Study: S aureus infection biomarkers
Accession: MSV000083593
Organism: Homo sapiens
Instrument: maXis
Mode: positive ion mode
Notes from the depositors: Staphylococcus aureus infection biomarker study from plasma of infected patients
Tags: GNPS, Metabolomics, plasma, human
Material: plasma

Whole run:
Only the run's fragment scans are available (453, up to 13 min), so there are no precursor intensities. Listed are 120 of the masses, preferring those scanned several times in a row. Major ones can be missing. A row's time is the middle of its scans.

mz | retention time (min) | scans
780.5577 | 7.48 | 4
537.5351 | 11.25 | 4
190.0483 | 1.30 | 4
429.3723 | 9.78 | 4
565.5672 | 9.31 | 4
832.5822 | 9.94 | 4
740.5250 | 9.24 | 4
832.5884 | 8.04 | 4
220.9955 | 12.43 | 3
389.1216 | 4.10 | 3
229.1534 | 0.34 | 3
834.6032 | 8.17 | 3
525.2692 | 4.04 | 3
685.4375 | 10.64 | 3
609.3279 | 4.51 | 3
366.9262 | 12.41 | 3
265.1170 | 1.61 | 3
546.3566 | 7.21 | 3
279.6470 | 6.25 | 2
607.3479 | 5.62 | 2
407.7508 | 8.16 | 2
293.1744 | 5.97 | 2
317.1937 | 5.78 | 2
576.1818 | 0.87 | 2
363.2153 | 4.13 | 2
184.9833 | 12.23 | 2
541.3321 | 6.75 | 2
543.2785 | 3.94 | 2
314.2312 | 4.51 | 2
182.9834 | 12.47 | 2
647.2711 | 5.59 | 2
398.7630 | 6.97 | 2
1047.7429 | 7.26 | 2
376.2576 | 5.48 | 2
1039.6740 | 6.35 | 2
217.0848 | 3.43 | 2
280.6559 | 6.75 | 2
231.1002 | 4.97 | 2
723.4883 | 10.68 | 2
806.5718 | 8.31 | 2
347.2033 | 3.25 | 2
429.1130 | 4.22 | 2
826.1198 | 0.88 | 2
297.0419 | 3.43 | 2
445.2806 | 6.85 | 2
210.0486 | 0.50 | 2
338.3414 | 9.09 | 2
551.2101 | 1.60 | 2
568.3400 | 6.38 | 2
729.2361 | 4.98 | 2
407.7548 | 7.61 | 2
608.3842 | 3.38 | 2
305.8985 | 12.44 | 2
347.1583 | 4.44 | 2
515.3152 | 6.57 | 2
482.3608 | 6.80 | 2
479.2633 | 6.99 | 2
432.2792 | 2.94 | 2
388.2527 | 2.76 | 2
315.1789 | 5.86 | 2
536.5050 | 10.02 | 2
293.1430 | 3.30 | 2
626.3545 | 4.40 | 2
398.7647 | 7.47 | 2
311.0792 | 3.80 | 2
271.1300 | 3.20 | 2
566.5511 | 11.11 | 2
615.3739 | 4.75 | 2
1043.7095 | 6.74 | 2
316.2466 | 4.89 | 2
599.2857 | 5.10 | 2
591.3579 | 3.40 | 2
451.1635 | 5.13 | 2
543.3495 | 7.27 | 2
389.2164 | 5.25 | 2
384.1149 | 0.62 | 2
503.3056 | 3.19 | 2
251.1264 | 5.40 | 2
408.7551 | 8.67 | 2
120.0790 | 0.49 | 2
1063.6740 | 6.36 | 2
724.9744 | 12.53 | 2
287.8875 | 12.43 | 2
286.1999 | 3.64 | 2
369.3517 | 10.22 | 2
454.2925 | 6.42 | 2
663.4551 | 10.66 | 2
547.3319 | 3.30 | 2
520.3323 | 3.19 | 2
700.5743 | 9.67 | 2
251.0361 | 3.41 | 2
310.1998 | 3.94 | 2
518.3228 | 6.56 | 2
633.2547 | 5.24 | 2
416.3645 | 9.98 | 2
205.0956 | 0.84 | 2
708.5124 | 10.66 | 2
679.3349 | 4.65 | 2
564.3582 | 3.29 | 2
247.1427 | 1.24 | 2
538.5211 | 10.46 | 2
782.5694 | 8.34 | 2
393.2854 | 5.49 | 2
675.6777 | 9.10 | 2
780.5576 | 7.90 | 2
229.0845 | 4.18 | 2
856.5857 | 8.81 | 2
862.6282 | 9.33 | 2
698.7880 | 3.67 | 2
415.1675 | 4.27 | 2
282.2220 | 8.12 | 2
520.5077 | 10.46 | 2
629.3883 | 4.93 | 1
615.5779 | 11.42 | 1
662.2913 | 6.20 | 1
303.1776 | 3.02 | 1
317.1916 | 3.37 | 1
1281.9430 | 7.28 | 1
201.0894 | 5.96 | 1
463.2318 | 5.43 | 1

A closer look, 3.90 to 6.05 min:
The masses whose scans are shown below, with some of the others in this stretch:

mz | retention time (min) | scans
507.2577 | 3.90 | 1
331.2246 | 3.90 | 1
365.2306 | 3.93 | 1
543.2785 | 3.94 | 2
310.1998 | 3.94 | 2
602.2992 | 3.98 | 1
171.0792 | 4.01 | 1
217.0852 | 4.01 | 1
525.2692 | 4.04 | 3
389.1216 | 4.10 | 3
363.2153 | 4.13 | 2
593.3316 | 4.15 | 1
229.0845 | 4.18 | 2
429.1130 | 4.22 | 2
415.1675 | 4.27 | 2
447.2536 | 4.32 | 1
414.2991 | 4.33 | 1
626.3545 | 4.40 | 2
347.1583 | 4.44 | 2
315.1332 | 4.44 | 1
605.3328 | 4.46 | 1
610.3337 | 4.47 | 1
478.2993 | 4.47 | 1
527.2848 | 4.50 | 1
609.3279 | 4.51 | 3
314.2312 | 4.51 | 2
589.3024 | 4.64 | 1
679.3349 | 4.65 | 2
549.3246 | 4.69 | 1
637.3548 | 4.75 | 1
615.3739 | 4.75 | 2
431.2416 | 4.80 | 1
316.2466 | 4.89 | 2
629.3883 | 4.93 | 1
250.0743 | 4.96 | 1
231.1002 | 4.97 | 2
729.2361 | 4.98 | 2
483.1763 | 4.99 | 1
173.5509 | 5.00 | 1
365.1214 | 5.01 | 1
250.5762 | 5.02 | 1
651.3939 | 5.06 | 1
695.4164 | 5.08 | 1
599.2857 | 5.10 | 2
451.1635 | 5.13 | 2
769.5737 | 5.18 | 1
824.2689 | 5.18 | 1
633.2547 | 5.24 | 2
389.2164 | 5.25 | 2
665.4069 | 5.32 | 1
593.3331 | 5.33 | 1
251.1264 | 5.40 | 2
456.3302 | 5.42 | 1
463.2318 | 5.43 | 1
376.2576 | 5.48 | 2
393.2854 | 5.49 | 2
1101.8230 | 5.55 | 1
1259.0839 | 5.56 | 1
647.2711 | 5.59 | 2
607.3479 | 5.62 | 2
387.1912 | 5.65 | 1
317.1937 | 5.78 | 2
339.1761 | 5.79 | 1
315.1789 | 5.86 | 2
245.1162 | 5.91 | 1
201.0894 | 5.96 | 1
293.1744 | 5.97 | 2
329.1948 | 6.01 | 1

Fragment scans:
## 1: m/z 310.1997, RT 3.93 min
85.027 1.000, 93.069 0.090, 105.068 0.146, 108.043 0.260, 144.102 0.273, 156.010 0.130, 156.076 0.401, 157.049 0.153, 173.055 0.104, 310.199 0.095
Tentatively the lipid CAR 10:3 (C17H27NO4, [M+H]+).

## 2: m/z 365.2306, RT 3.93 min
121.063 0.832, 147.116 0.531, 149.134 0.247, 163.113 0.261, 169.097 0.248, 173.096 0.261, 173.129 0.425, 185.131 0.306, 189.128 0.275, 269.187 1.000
Likely formula C21H32O5 ([M+H]+, ion C21H33O5+). Likely class: Steroids and steroid derivatives.
Chance of each structure for C21H32O5 [M+H]+:
20alpha-Dihydrocortisol, CC12CCC(=O)C=C1CCC1C2C(O)CC2(C)C1CCC2(O)C(O)CO (46%)
CC12C(=CC(=O)CC1O)CCC1C2CCC2(C)C1CCC2(O)C(O)CO (8%)
something else (46%)

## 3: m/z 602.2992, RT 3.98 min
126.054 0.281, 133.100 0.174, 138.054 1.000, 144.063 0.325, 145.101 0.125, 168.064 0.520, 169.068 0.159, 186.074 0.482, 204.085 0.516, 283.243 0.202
Tentative composition C29H48NO10S+.

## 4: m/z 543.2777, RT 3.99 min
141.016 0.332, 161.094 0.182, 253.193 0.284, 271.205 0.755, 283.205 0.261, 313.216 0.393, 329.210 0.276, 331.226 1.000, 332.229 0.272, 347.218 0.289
Likely formula C27H42O11 ([M+H]+, ion C27H43O11+). Likely class: Steroids and steroid derivatives.
Chance of each structure for C27H42O11 [M+H]+:
CC12CCC(OC3OC(C(=O)O)C(O)C(O)C3O)CC1CCC1C2C(=O)CC2(C)C1CCC2(O)C(O)CO (23%)
Cortolone-3-glucuronide, CC12CC(OC3OC(C(=O)O)C(O)C(O)C3O)CCC1CCC1C2C(=O)CC2(C)C1CCC2(O)C(O)CO (13%)
CC12CCC(O)CC1CCC1C2C(O)CC2(C)C1CCC2(O)C(=O)COC1OC(C(=O)O)C(O)C(O)C1O (5%)
something else (59%)

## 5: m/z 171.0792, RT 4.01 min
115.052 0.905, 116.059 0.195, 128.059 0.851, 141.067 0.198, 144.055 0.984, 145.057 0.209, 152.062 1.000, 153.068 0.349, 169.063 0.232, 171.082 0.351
Composition C12H11O+; not identified further. Possibly formed in the source.

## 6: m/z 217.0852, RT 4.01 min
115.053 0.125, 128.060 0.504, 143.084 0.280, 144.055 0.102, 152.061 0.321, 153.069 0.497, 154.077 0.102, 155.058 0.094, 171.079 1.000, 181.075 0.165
Likely formula C13H12O3 ([M+H]+, ion C13H13O3+). Likely class: Naphthalenes.

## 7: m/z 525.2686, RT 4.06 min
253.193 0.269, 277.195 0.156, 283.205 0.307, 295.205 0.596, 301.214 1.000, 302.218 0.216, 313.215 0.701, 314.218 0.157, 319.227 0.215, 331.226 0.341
Likely formula C27H40O10 ([M+H]+, ion C27H41O10+). Likely class: Steroids and steroid derivatives.
Chance of each structure for C27H40O10 [M+H]+:
CC12CC(=O)C3C(CCC4CC(O)CCC43C)C1CCC2C(=O)COC1OC(C(=O)O)C(O)C(O)C1O (8%)
CC12CC(=O)C3C(CCC4CC(OC5OC(C(=O)O)C(O)C(O)C5O)CCC43C)C1CCC2C(=O)CO (7%)
CC12CCC(=O)CC1CCC1C2CCC2(C)C1CCC2(O)C(=O)COC1OC(C(=O)O)C(O)C(O)C1O (in silico) (3%)
something else (82%)

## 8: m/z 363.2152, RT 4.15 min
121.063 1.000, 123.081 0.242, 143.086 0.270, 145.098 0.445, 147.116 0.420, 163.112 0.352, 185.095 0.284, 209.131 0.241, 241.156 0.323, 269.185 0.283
Peaks explained: 163.112 C11H15O+, 147.116 C11H15+, 145.098 C11H13+, 121.063 C8H9O+. [M+H]+ of Hydrocortisone (C21H30O5); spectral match. CC12CCC(=O)C=C1CCC1C2C(O)CC2(C)C1CCC2(O)C(=O)CO Isomers are not excluded. (Lipids and lipid-like molecules / Steroids and steroid derivatives)

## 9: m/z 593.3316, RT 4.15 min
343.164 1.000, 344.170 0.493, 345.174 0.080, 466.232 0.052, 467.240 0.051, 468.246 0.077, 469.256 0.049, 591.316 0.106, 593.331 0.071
Likely formula C33H44N4O6 ([M+H]+, ion C33H45N4O6+). Likely class: Tetrapyrroles and derivatives.
Chance of each structure for C33H44N4O6 [M+H]+:
CCC1=C(C)C(=O)NC1CC1=NC(=Cc2[nH]c(CC3NC(=O)C(CC)C3C)c(C)c2CCC(=O)O)C(CCC(=O)O)=C1C (in silico) (12%)
CCC=C(C)C(Cc1[nH]c(C=C2N=C(CC3NC(=O)C(C)=C3CC)C(C)=C2CCC(=O)O)c(CCC(=O)O)c1C)NC=O (4%)
something else (84%)

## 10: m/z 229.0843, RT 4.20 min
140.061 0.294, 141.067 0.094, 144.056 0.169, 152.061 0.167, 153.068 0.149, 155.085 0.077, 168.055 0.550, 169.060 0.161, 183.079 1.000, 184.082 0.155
Likely formula C14H12O3 ([M+H]+, ion C14H13O3+). Likely class: Naphthalenes.
Chance of each structure for C14H12O3 [M+H]+:
2-(6-methoxynaphthalen-2-yl)prop-2-enoic acid, C=C(C(=O)O)c1ccc2cc(OC)ccc2c1 (6%)
2-(4-methoxynaphthalen-1-yl)prop-2-enoic acid, C=C(C(=O)O)c1ccc(OC)c2ccccc12 (4%)
something else (90%)

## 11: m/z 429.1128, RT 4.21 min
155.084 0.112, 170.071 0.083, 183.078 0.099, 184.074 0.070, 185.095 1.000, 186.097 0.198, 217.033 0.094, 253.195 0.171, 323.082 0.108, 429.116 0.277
Tentatively Amlodipine metabolite M9, CCOC(=O)c1c(COCCN)nc(C)c(C(=O)OC)c1-c1ccccc1Cl (C20H23ClN2O5, [M+Na]+). Another ion of the same compound would help confirm this.

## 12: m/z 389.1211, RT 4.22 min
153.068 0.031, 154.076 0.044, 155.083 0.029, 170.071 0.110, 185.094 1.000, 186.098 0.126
Tentative composition C20H21O8+.

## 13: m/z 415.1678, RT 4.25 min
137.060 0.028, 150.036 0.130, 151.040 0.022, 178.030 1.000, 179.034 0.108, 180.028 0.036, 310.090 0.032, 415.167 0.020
[M+H]+, C22H26N2O4S, COc1ccc(C2Sc3ccccc3N(CCN(C)C)C(=O)C2OC(C)=O)cc1, Diltiazem [level 2]. Compound class: Benzothiazepines.

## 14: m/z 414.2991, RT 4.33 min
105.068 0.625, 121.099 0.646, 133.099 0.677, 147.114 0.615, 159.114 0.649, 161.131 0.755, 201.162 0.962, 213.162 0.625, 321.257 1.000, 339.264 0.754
Composition C26H40NO3+; not identified further. Likely class: Steroids and steroid derivatives.

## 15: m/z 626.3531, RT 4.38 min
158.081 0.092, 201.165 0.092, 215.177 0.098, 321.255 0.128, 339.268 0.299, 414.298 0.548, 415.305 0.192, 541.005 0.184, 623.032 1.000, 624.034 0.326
Likely formula C32H51NO11 ([M+H]+, ion C32H52NO11+). Some main peaks are unassigned, so the spectrum may be mixed.

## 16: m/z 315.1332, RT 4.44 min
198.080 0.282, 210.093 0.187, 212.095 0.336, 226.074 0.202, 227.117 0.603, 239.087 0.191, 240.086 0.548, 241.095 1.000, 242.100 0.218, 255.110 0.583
Fragments: 241.095 C14H13N2O2+, 227.117 C14H15N2O+. Likely formula C17H18N2O4 ([M+H]+, ion C17H19N2O4+).

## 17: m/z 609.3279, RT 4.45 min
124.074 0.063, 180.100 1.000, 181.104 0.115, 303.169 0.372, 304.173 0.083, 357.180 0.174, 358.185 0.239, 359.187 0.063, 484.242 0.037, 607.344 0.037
Likely formula C33H44N4O7 ([M+H]+, ion C33H45N4O7+). Likely class: Tetrapyrroles and derivatives.
Chance of each structure for C33H44N4O7 [M+H]+:
CCC1=C(C)C(Cc2[nH]c(Cc3[nH]c(CC4NC(=O)C(C)=C4CCO)c(C)c3CCC(=O)O)c(CCC(=O)O)c2C)NC1=O (24%)
CCC1C(=O)NC(Cc2[nH]c(Cc3[nH]c(C=C4NC(=O)C(C)C4CC)c(C)c3CCC(=O)O)c(CCC(=O)O)c2C)C1=CO (10%)
something else (66%)

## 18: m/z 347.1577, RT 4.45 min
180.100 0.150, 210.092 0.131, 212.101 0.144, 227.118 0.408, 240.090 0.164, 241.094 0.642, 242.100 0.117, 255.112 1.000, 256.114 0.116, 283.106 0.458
Assigned ions: 283.106 C16H15N2O3+, 255.112 C15H15N2O2+, 241.094 C14H13N2O2+, 227.118 C14H15N2O+. Likely formula C18H22N2O5 ([M+H]+, ion C18H23N2O5+).

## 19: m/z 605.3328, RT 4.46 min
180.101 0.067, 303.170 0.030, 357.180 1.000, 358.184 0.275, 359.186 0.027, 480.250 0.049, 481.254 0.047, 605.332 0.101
Likely formula C34H44N4O6 ([M+H]+, ion C34H45N4O6+). Likely class: Tetrapyrroles and derivatives.
Chance of each structure for C34H44N4O6 [M+H]+:
C=CC1=C(C)C(Cc2[nH]c(CC3N=C(CC4NC(=O)C(C)C4=CC)C(C)=C3CCC(=O)O)c(CCC(=O)OC)c2C)NC1=O (14%)
something else (86%)

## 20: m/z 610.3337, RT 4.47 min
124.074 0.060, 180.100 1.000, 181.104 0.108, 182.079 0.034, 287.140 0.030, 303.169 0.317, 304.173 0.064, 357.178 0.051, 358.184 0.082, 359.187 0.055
Likely formula C33H44N4O7 ([M+H]+, ion C33H45N4O7+). Likely class: Tetrapyrroles and derivatives. What was isolated is the M+1 isotope of that ion.

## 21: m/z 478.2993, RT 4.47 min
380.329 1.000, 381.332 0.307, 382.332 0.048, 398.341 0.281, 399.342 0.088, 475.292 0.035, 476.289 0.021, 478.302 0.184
Assigned product ions: 398.341 C27H44NO+, 380.329 C27H42N+. Tentative composition C27H44NO4S+. Likely class: Steroids and steroid derivatives.

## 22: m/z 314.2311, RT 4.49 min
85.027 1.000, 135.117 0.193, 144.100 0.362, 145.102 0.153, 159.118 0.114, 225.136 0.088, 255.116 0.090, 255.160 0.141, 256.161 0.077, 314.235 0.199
[M+H]+ of CAR 10:1, C17H31NO4 (rule-based lipid annotation).

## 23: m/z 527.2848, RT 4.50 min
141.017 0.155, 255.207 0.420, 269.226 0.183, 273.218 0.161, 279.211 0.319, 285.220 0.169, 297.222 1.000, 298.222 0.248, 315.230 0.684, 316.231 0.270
Fragment formulas: 315.230 C21H31O2+, 297.222 C21H29O+, 279.211 C21H27+, 255.207 C19H27+. Likely formula C27H42O10 ([M+H]+, ion C27H43O10+). Likely class: Steroids and steroid derivatives.
Chance of each structure for C27H42O10 [M+H]+:
CC12CCC(O)CC1CCC1C2CCC2(C)C1CCC2(O)C(=O)COC1OC(C(=O)O)C(O)C(O)C1O (15%)
CC12CCC(OC3OC(C(=O)O)C(O)C(O)C3O)CC1CCC1C2CCC2(C)C1CCC2(O)C(=O)CO (7%)
CC12CC(=O)C3C(CCC4CC(OC5OC(C(=O)O)C(O)C(O)C5O)CCC43C)C1CCC2C(O)CO (7%)
something else (71%)

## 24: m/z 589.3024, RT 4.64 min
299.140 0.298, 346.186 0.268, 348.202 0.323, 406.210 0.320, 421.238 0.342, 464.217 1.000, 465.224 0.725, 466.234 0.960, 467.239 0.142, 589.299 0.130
Likely formula C33H40N4O6 ([M+H]+, ion C33H41N4O6+). Likely class: Tetrapyrroles and derivatives.
Chance of each structure for C33H40N4O6 [M+H]+:
CC=C1C(=CC2=NC(=Cc3[nH]c(CC4NC(=O)C(CC)=C4C)c(C)c3CCC(=O)O)C(CCC(=O)O)=C2C)NC(=O)C1C (in silico) (13%)
something else (87%)

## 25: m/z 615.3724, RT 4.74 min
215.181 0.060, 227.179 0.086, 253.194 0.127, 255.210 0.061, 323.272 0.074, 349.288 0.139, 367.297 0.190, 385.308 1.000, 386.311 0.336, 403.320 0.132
Fragment formulas: 403.320 C26H43O3+, 385.308 C26H41O2+, 349.288 C19H41O5+. Level 3: related to the [M+H]+ ion of Cholic acid glucuronide, CC(CCC(=O)O)C1CCC2C3C(O)CC4CC(OC5OC(C(=O)O)C(O)C(O)C5O)CCC4(C)C3CC(O)C12C, with +C2H6 (+30.0470 Da). So [M+H]+ of C32H54O11. The link is tentative.

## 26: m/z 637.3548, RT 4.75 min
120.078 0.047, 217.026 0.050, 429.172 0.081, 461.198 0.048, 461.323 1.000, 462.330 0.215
Comes out with scan 25, and the two masses fit one molecule, C32H54O11, as [M+H]+ there and [M+Na]+ here. The ion is then C32H54NaO11+.

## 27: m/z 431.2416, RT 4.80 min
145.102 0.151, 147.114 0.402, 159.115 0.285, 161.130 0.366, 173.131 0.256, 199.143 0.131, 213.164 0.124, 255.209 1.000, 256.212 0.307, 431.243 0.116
Likely Androsterone glucuronide, CC12CCC3C(CCC4CC(OC5OC(C(=O)O)C(O)C(O)C5O)CCC43C)C1CCC2=O or a close isomer (C25H38O8, [M+H-2H2O]+). Likely class: Steroids and steroid derivatives.

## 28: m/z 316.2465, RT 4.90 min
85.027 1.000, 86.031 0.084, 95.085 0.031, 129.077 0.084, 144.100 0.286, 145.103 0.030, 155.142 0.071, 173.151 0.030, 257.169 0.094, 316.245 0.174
Fragment formulas: 155.142 C10H19O+, 144.100 C7H14NO2+, 85.027 C4H5O2+. Level 3: CAR 10:0 | C17H33NO4 | [M+H]+.

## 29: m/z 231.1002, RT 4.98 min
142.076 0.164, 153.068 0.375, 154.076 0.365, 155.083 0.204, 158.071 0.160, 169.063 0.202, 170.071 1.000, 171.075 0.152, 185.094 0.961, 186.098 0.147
Likely formula C14H14O3 ([M+H]+, ion C14H15O3+). Likely class: Naphthalenes.

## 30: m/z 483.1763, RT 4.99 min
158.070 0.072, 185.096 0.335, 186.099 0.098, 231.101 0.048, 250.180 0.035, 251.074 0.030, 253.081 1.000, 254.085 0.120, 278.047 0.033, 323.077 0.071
Comes out with scan 29, and the two masses fit one molecule, C14H14O3, as [M+H]+ there and [2M+Na]+ here. The ion is then C28H28NaO6+.

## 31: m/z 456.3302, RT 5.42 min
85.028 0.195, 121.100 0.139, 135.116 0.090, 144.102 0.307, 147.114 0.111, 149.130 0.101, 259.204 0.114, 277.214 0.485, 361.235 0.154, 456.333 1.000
Level 3: CAR 18:2;O2 | C25H45NO6 | [M+H]+.

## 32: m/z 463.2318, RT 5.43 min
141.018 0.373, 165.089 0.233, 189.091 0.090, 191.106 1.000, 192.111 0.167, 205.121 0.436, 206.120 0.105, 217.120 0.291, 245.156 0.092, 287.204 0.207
Composition C25H35O8+; not identified further.

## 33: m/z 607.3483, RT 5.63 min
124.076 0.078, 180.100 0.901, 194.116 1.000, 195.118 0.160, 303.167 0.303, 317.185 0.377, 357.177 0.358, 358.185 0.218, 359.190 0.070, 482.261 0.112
Likely formula C34H46N4O6 ([M+H]+, ion C34H47N4O6+). Likely class: Tetrapyrroles and derivatives.

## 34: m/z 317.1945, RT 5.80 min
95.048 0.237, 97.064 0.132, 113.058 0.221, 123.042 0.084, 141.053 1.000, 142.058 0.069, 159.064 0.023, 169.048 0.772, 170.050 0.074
Likely formula C16H28O6 ([M+H]+, ion C16H29O6+).

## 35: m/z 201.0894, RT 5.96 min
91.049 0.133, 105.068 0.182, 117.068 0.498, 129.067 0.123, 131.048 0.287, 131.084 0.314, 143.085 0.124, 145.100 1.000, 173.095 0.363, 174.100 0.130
Composition C13H13O2+; not identified further.
Chance of each structure:
2-(1-oxo-3,4-dihydro-2H-naphthalen-2-yl)propanoic acid, CC(C(=O)O)C1CCc2ccccc2C1=O as [M+H-H2O]+ (5%)
2-(2-methyl-1-oxo-3,4-dihydronaphthalen-2-yl)acetic acid, CC1(CC(=O)O)CCc2ccccc2C1=O as [M+H-H2O]+ (4%)
6,7,8,9-tetrahydrodibenzofuran-2-carbaldehyde, O=Cc1ccc2oc3c(c2c1)CCCC3 as [M+H]+ (4%)
something else (87%)

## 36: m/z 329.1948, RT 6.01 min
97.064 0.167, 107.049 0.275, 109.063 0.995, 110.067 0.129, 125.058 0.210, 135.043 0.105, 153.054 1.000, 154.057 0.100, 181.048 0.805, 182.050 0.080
Likely formula C17H28O6 ([M+H]+, ion C17H29O6+). Likely class: Carboxylic acids and derivatives.
Chance of each structure for C17H28O6 [M+H]+:
3,5-bis(butoxycarbonyl)cyclohexane-1-carboxylic acid, CCCCOC(=O)C1CC(C(=O)O)CC(C(=O)OCCCC)C1 (8%)
CC(C)COC(=O)C1CCCC(C(=O)O)C1C(=O)OCC(C)C (6%)
2,3-bis(butoxycarbonyl)cyclohexane-1-carboxylic acid, CCCCOC(=O)C1CCCC(C(=O)O)C1C(=O)OCCCC (6%)
2,6-bis(butoxycarbonyl)cyclohexane-1-carboxylic acid, CCCCOC(=O)C1CCCC(C(=O)OCCCC)C1C(=O)O (5%)
3,4-bis(butoxycarbonyl)cyclohexane-1-carboxylic acid, CCCCOC(=O)C1CCC(C(=O)O)CC1C(=O)OCCCC (5%)
something else (70%)

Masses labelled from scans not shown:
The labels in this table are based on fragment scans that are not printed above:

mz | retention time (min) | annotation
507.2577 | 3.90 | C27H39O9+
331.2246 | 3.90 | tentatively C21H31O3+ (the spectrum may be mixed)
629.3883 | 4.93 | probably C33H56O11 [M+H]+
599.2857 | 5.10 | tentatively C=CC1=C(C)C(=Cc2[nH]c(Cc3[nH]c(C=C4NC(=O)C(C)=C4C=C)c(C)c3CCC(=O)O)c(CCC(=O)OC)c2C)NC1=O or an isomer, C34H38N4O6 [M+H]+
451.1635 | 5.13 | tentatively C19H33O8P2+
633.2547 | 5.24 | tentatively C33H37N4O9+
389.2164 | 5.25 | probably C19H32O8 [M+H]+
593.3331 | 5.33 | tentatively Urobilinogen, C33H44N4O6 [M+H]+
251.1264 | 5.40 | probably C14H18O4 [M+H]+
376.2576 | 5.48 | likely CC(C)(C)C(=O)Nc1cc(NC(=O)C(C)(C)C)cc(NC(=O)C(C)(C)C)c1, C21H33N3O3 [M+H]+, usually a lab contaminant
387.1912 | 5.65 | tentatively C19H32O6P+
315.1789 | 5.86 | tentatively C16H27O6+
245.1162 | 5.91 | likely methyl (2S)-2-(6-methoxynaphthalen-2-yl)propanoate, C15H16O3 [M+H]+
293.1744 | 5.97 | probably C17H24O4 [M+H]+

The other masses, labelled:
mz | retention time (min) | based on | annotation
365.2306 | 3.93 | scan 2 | probably C21H32O5 [M+H]+
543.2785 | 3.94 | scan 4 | probably C27H42O11 [M+H]+
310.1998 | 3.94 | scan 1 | tentatively CAR 10:3, C17H27NO4 [M+H]+
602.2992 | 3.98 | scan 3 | tentatively C29H48NO10S+
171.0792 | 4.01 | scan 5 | C12H11O+
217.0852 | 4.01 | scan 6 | probably C13H12O3 [M+H]+
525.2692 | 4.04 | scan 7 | probably C27H40O10 [M+H]+
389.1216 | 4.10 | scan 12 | tentatively C20H21O8+
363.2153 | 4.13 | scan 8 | putatively Hydrocortisone, C21H30O5 [M+H]+
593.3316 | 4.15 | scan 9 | probably C33H44N4O6 [M+H]+
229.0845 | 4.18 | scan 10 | probably C14H12O3 [M+H]+
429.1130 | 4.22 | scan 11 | tentatively Amlodipine metabolite M9, C20H23ClN2O5 [M+Na]+
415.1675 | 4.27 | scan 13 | putatively Diltiazem, C22H26N2O4S [M+H]+
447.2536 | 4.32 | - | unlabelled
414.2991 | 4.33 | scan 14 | C26H40NO3+
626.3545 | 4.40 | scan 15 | probably C32H51NO11 [M+H]+ (the spectrum may be mixed)
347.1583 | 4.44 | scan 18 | probably C18H22N2O5 [M+H]+
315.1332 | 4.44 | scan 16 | probably C17H18N2O4 [M+H]+
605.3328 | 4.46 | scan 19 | probably C34H44N4O6 [M+H]+
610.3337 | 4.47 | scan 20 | perhaps an isotope peak of C33H45N4O7+
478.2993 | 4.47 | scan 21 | tentatively C27H44NO4S+
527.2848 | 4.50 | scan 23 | probably C27H42O10 [M+H]+
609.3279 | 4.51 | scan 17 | probably C33H44N4O7 [M+H]+
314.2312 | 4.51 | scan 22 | CAR 10:1, C17H31NO4 [M+H]+
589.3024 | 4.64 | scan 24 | probably C33H40N4O6 [M+H]+
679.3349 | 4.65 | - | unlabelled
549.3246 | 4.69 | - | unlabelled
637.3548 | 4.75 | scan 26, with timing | probably [M+Na]+ of the molecule that gives 615.3739 (C32H54O11)
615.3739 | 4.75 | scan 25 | probably C32H54O11 [M+H]+
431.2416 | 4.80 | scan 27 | likely Androsterone glucuronide or an isomer, C25H38O8 [M+H-2H2O]+
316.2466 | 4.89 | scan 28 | CAR 10:0, C17H33NO4 [M+H]+
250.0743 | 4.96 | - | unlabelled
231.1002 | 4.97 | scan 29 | probably C14H14O3 [M+H]+
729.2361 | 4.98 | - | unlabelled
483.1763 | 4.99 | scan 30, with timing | probably [2M+Na]+ of the molecule that gives 231.1002 (C14H14O3)
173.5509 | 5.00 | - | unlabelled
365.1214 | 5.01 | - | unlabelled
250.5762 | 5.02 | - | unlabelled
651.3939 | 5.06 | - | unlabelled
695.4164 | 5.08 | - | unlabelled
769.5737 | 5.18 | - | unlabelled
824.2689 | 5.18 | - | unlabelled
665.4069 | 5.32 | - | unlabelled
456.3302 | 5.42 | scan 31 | CAR 18:2;O2, C25H45NO6 [M+H]+
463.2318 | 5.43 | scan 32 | C25H35O8+
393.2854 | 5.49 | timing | probably [M+NH4]+ of the molecule that gives 376.2576 (C21H33N3O3), usually a lab contaminant
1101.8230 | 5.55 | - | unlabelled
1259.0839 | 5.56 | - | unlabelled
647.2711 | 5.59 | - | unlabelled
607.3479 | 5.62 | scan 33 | probably C34H46N4O6 [M+H]+
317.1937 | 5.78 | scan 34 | probably C16H28O6 [M+H]+
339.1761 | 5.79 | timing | probably [M+Na]+ of the molecule that gives 317.1937 (C16H28O6)
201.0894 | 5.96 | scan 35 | C13H13O2+
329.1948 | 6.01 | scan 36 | probably C17H28O6 [M+H]+

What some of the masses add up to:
- At 4.75 min, 2 masses probably come from one molecule, C32H54O11: 615.3739 [M+H]+ and 637.3548 [M+Na]+.
- At 4.97 min, 2 masses probably come from one molecule, C14H14O3: 231.1002 [M+H]+ and 483.1763 [2M+Na]+.
- At 5.48 min, 2 masses probably come from one molecule, likely CC(C)(C)C(=O)Nc1cc(NC(=O)C(C)(C)C)cc(NC(=O)C(C)(C)C)c1 (C21H33N3O3), usually a lab contaminant: 376.2576 [M+H]+ and 393.2854 [M+NH4]+.
- At 5.78 min, 2 masses probably come from one molecule, C16H28O6: 317.1937 [M+H]+ and 339.1761 [M+Na]+.